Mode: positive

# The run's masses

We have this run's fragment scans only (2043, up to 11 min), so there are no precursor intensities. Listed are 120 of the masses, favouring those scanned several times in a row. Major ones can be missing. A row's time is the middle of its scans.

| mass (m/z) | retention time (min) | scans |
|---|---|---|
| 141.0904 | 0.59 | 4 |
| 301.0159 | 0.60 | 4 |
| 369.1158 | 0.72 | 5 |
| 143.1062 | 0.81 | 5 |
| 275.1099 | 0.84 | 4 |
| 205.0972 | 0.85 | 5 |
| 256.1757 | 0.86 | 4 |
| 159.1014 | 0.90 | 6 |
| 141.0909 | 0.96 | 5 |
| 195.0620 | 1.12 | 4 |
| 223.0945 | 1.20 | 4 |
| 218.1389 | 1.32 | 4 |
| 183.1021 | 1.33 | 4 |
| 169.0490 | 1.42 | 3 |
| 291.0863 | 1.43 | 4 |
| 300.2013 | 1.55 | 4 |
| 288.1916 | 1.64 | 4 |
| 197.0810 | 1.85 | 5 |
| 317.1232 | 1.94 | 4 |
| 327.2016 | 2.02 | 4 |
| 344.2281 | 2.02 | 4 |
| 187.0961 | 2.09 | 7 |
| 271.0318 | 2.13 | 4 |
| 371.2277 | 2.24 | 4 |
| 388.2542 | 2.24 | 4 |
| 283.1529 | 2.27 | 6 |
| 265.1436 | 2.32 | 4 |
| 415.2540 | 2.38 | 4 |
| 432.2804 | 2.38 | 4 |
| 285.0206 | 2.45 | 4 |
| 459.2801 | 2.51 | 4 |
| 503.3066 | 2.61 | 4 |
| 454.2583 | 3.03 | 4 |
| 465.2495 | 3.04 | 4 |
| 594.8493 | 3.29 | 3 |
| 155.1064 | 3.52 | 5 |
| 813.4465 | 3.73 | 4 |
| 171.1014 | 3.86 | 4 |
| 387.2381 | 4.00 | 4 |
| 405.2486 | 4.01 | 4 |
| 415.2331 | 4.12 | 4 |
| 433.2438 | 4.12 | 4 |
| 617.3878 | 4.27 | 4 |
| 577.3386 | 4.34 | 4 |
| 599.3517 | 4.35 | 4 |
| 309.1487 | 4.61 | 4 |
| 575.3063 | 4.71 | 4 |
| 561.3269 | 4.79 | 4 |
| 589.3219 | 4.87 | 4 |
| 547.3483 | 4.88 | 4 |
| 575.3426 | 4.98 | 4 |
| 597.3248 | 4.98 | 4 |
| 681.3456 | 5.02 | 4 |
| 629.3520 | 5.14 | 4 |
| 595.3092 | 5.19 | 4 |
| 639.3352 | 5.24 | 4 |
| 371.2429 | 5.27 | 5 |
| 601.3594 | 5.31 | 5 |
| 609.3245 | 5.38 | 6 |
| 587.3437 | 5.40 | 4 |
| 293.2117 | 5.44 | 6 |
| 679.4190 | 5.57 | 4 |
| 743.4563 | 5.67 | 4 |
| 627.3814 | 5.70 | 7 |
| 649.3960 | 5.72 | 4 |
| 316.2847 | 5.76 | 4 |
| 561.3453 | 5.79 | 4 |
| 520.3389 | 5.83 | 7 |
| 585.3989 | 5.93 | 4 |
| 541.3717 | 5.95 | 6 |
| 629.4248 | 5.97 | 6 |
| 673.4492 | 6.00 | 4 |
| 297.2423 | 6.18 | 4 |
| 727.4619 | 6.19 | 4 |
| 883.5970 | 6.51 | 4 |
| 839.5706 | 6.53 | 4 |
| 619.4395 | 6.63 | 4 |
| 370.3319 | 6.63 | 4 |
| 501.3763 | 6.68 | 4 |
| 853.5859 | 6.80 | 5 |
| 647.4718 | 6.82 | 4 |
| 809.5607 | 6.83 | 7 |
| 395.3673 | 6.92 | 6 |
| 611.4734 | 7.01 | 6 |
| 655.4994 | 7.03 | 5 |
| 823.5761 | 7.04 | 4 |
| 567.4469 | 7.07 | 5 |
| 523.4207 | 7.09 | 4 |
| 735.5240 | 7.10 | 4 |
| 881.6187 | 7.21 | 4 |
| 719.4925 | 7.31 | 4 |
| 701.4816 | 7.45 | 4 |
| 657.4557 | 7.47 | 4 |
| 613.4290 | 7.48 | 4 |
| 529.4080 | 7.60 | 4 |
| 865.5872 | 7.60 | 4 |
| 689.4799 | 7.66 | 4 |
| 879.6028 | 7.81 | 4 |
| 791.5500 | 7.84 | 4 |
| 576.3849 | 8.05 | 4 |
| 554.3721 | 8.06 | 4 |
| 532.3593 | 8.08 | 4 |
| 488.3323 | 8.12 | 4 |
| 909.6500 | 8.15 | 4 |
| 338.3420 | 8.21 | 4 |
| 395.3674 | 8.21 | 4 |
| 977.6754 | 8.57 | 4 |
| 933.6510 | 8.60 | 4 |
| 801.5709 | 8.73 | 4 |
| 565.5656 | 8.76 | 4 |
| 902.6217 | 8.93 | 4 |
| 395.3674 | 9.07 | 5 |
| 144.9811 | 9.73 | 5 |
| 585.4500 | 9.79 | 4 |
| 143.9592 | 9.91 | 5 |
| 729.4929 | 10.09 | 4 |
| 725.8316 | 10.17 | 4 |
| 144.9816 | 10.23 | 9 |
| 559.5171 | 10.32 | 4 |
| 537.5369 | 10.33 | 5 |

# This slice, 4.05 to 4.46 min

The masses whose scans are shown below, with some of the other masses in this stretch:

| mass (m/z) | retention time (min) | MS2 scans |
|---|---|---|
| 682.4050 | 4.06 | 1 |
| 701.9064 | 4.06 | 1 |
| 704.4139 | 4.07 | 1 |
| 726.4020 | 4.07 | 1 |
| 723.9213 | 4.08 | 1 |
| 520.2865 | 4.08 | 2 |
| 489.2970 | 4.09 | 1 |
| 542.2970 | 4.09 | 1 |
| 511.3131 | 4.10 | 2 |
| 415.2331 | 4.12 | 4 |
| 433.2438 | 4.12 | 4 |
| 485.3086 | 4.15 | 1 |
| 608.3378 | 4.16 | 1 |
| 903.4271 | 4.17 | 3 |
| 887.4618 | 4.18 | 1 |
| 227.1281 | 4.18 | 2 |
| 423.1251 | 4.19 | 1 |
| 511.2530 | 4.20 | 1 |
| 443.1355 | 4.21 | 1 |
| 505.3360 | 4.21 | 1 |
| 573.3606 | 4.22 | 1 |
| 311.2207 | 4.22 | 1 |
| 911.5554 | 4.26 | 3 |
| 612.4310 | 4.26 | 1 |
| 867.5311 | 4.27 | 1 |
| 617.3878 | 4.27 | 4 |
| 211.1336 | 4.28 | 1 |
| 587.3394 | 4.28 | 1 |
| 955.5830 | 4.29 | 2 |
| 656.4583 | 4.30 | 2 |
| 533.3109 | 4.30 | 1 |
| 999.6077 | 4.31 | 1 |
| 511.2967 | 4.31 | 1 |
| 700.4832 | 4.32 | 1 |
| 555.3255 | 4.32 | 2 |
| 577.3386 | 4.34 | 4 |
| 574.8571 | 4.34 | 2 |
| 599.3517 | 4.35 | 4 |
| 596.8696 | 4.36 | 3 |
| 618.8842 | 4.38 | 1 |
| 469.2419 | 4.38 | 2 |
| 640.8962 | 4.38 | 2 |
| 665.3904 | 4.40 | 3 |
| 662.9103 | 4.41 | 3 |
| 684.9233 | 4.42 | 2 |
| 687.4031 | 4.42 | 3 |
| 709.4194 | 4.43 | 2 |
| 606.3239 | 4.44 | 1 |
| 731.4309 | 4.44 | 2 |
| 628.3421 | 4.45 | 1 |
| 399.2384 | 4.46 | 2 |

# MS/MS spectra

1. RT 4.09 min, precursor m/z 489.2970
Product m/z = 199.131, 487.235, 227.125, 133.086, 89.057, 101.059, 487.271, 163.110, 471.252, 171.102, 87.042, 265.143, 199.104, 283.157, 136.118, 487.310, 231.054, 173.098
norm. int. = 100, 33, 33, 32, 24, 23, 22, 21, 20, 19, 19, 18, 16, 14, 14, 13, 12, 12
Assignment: Small ions: 133.086 C6H13O3+.

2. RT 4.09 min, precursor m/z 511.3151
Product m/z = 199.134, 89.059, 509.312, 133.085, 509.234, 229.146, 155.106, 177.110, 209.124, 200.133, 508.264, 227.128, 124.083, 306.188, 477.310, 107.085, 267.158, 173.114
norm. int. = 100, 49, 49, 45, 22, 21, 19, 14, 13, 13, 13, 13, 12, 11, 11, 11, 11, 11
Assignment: Small ions: 155.106 C9H15O2+, 133.085 C6H13O3+, 107.085 C8H11+, 89.059 C4H9O2+.

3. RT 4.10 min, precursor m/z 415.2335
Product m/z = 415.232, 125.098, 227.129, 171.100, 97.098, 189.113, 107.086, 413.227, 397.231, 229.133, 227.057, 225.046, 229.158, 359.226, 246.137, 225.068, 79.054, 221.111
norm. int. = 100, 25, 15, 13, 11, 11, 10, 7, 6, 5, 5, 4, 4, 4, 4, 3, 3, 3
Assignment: Tentative composition C21H35O8+. Another ion of the same compound would help confirm this.

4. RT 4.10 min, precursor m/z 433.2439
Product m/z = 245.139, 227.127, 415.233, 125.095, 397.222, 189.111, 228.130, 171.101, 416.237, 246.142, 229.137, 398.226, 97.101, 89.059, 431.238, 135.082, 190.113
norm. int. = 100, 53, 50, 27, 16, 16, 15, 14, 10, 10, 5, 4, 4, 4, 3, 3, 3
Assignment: Tentative composition C21H37O9+. A better scan would help confirm this.

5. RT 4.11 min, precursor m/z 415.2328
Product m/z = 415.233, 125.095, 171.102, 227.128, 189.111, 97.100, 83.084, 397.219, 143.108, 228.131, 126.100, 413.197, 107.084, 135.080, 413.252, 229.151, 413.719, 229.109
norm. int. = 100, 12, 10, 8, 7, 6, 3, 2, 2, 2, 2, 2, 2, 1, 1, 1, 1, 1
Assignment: Tentative composition C21H35O8+.
Fragment ions:
m/z 415.233 precursor
m/z 397.219 C21H33O7+ (H2O lost)
m/z 189.111 C9H17O4+
m/z 171.102 C9H15O3+
m/z 135.080 C9H11O+
m/z 125.095 C8H13O+
m/z 107.084 C8H11+
m/z 97.100 C7H13+

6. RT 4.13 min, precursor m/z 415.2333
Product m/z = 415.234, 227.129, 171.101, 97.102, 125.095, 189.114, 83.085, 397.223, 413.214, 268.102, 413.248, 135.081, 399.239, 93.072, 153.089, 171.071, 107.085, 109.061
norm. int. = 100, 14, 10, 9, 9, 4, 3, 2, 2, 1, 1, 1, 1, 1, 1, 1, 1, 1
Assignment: Tentative composition C21H35O8+. Another ion of the same compound would help confirm this. (p = 0.90).
Fragment ions:
m/z 415.234 precursor
m/z 171.101 C9H15O3+
m/z 135.081 C9H11O+
m/z 125.095 C8H13O+
m/z 107.085 C8H11+
m/z 97.102 C7H13+
m/z 83.085 C6H11+

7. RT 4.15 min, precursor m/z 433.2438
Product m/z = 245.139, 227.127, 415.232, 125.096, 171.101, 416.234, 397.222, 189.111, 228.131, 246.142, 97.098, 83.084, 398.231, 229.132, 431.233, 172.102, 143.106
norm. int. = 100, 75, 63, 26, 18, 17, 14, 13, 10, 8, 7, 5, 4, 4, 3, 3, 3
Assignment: Composition C21H37O9+; not identified further. (p = 0.98).
Fragment ions:
m/z 415.232 C21H35O8+ (H2O lost)
m/z 397.222 C21H33O7+ (2 H2O lost)
m/z 227.127 C12H19O4+
m/z 189.111 C9H17O4+
m/z 171.101 C9H15O3+
m/z 125.096 C8H13O+
m/z 83.084 C6H11+

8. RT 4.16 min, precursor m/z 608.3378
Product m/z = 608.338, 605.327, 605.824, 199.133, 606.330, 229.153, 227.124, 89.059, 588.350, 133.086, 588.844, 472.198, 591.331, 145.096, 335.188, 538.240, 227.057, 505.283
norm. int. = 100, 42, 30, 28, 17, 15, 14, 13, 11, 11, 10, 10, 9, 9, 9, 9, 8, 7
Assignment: Small ions: 145.096 C6H13N2O2+, 133.086 C6H13O3+, 89.059 C4H9O2+.

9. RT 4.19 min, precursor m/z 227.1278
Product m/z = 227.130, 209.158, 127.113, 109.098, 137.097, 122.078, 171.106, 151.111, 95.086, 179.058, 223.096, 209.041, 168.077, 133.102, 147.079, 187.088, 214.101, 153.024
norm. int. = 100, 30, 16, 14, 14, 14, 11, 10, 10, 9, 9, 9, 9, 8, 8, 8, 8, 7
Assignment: Precursor loses C5H8O4 to 95.086. Small ions: 95.086 C7H11+.

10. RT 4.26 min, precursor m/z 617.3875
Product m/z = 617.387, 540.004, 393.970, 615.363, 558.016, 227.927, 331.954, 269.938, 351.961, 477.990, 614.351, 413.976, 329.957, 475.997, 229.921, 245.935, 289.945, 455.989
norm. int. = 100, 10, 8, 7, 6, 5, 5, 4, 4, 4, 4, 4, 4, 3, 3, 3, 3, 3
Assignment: Tentative composition C30H58NaO11+. A better scan would help confirm this.

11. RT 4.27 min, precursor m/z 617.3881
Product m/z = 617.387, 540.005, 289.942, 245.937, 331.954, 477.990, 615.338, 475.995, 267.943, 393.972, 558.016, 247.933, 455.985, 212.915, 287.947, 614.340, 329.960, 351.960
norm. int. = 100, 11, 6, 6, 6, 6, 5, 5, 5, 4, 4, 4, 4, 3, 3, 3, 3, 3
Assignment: Tentative composition C30H58NaO11+. A better scan would help confirm this.

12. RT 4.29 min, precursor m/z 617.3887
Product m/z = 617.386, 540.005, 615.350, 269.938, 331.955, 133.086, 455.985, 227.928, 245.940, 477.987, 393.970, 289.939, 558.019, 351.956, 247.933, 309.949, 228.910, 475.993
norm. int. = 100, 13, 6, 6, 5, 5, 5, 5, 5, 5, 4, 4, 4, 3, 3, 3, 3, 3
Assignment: Tentative composition C30H58NaO11+. A better scan would help confirm this.

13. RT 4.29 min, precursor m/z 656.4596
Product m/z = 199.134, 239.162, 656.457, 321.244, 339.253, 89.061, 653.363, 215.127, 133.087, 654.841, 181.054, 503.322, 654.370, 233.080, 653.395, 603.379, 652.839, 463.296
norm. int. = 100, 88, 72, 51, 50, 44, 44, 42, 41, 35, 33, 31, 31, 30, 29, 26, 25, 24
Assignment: No annotation.

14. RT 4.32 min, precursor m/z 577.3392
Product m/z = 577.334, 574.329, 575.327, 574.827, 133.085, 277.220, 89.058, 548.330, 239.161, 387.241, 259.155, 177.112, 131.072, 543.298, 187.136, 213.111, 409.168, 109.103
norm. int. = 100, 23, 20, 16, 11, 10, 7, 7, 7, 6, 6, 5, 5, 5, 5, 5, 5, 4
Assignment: Tentative composition C32H49O9+. A better scan would help confirm this.

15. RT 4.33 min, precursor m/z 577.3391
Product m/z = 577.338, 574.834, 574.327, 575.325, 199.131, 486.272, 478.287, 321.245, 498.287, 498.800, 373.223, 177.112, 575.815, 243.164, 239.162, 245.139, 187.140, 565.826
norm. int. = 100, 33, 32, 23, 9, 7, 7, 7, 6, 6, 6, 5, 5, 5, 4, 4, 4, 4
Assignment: Tentative composition C32H49O9+. A better scan would help confirm this.

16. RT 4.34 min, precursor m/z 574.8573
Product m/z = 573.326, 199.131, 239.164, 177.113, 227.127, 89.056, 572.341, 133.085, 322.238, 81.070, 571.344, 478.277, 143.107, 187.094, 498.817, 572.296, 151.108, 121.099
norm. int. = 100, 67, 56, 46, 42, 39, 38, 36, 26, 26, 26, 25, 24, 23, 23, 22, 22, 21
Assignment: Small ions: 143.107 C8H15O2+.

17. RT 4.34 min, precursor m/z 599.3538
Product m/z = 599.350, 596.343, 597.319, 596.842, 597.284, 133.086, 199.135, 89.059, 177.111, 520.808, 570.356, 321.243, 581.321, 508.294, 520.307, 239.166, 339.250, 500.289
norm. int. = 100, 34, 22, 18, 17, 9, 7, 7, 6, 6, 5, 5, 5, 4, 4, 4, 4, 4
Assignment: Small ions: 133.086 C6H13O3+, 89.059 C4H9O2+.

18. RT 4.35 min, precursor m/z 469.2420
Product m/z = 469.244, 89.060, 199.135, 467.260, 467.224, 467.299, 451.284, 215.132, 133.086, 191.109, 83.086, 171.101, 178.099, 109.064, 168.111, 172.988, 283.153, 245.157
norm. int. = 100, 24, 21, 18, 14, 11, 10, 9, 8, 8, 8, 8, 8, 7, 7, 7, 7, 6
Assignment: Small ions: 171.101 C9H15O3+, 133.086 C6H13O3+, 109.064 C7H9O+, 89.060 C4H9O2+, 83.086 C6H11+.

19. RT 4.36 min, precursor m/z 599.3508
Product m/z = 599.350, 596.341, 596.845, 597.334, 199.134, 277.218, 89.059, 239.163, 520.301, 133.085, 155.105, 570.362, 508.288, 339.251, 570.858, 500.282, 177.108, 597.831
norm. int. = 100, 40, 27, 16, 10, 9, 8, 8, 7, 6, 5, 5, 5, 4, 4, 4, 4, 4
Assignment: Small ions: 133.085 C6H13O3+, 89.059 C4H9O2+.

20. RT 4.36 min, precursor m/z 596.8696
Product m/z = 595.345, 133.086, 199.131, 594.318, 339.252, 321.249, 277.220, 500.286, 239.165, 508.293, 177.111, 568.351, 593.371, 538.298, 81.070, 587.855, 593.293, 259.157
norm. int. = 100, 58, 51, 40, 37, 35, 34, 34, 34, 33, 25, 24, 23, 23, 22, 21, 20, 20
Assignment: Small ions: 133.086 C6H13O3+, 81.070 C6H9+.

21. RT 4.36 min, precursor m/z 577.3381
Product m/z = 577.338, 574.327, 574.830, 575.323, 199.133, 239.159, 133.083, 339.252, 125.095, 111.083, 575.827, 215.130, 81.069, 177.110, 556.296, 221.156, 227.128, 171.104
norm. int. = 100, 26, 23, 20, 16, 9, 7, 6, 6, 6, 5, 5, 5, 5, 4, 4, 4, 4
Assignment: Tentative composition C32H49O9+. A better scan would help confirm this.

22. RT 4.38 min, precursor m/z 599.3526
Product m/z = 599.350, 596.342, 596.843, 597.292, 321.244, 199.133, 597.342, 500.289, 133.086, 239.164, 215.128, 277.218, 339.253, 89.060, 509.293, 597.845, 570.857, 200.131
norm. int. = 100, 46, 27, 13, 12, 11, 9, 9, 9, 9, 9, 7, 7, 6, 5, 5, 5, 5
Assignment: Small ions: 133.086 C6H13O3+, 89.060 C4H9O2+.

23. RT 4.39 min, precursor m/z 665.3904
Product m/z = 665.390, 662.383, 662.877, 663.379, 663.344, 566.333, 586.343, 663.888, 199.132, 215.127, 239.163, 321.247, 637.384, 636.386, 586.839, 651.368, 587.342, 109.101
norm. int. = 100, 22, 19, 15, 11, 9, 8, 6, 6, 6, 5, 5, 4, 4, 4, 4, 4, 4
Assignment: Precursor loses C6H6 to 587.342. Small ions: 109.101 C8H13+.

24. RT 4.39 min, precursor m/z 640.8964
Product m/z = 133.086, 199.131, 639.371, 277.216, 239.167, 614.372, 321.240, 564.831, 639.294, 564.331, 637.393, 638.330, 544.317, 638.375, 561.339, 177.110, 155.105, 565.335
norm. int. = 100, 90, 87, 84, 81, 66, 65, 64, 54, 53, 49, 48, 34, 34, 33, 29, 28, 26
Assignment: Small ions: 133.086 C6H13O3+.

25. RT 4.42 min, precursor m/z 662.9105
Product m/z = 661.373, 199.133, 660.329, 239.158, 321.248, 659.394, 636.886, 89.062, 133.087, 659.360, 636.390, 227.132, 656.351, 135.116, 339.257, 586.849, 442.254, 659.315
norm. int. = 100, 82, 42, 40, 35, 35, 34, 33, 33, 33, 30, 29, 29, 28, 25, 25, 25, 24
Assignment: Small ions: 135.116 C10H15+.

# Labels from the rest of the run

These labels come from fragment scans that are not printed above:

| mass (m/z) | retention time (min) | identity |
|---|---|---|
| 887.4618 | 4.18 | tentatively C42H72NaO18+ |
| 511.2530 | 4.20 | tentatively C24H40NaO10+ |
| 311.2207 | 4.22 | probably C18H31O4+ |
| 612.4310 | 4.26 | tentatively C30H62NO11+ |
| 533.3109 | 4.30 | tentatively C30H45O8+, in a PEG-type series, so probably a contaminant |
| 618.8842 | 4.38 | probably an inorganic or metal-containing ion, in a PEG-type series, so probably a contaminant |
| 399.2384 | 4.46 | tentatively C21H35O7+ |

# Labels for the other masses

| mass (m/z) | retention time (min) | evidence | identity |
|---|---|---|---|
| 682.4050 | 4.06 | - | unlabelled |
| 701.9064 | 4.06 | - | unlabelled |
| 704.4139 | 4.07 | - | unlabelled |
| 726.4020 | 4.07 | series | probably an ethoxylated polymer, in a series with steps of C2H4O |
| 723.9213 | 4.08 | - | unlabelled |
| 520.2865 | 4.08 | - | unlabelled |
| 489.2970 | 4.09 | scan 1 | unlabelled |
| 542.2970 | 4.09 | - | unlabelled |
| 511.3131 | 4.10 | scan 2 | unlabelled |
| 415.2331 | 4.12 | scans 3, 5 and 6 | tentatively C21H35O8+ |
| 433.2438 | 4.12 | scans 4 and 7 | tentatively C21H37O9+ |
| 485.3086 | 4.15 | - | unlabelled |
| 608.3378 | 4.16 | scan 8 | unlabelled |
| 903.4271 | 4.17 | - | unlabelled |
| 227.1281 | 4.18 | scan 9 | unlabelled |
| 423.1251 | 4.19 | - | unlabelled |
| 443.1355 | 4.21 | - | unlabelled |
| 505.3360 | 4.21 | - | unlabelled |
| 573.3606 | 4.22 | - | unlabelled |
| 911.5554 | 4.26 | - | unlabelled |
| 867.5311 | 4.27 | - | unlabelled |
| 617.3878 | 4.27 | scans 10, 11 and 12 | tentatively C30H58NaO11+ |
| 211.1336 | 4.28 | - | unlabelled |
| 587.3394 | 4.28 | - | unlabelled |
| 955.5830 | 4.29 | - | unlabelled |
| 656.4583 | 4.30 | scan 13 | unlabelled |
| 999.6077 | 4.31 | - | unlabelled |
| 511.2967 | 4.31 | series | probably an ethoxylated polymer, in a series with steps of C2H4O |
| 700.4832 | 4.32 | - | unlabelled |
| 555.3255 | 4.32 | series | probably an ethoxylated polymer, in a series with steps of C2H4O |
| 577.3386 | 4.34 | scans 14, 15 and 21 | tentatively C32H49O9+, in a PEG-type series, so probably a contaminant |
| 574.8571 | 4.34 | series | probably an ethoxylated polymer, in a series with steps of C2H4O |
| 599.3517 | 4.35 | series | probably an ethoxylated polymer, in a series with steps of C2H4O |
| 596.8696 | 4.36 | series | probably an ethoxylated polymer, in a series with steps of C2H4O |
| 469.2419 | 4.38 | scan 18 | unlabelled |
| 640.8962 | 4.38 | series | probably an ethoxylated polymer, in a series with steps of C2H4O |
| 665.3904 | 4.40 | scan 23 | unlabelled |
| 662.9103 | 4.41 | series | probably an ethoxylated polymer, in a series with steps of C2H4O |
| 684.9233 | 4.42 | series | probably an ethoxylated polymer, in a series with steps of C2H4O |
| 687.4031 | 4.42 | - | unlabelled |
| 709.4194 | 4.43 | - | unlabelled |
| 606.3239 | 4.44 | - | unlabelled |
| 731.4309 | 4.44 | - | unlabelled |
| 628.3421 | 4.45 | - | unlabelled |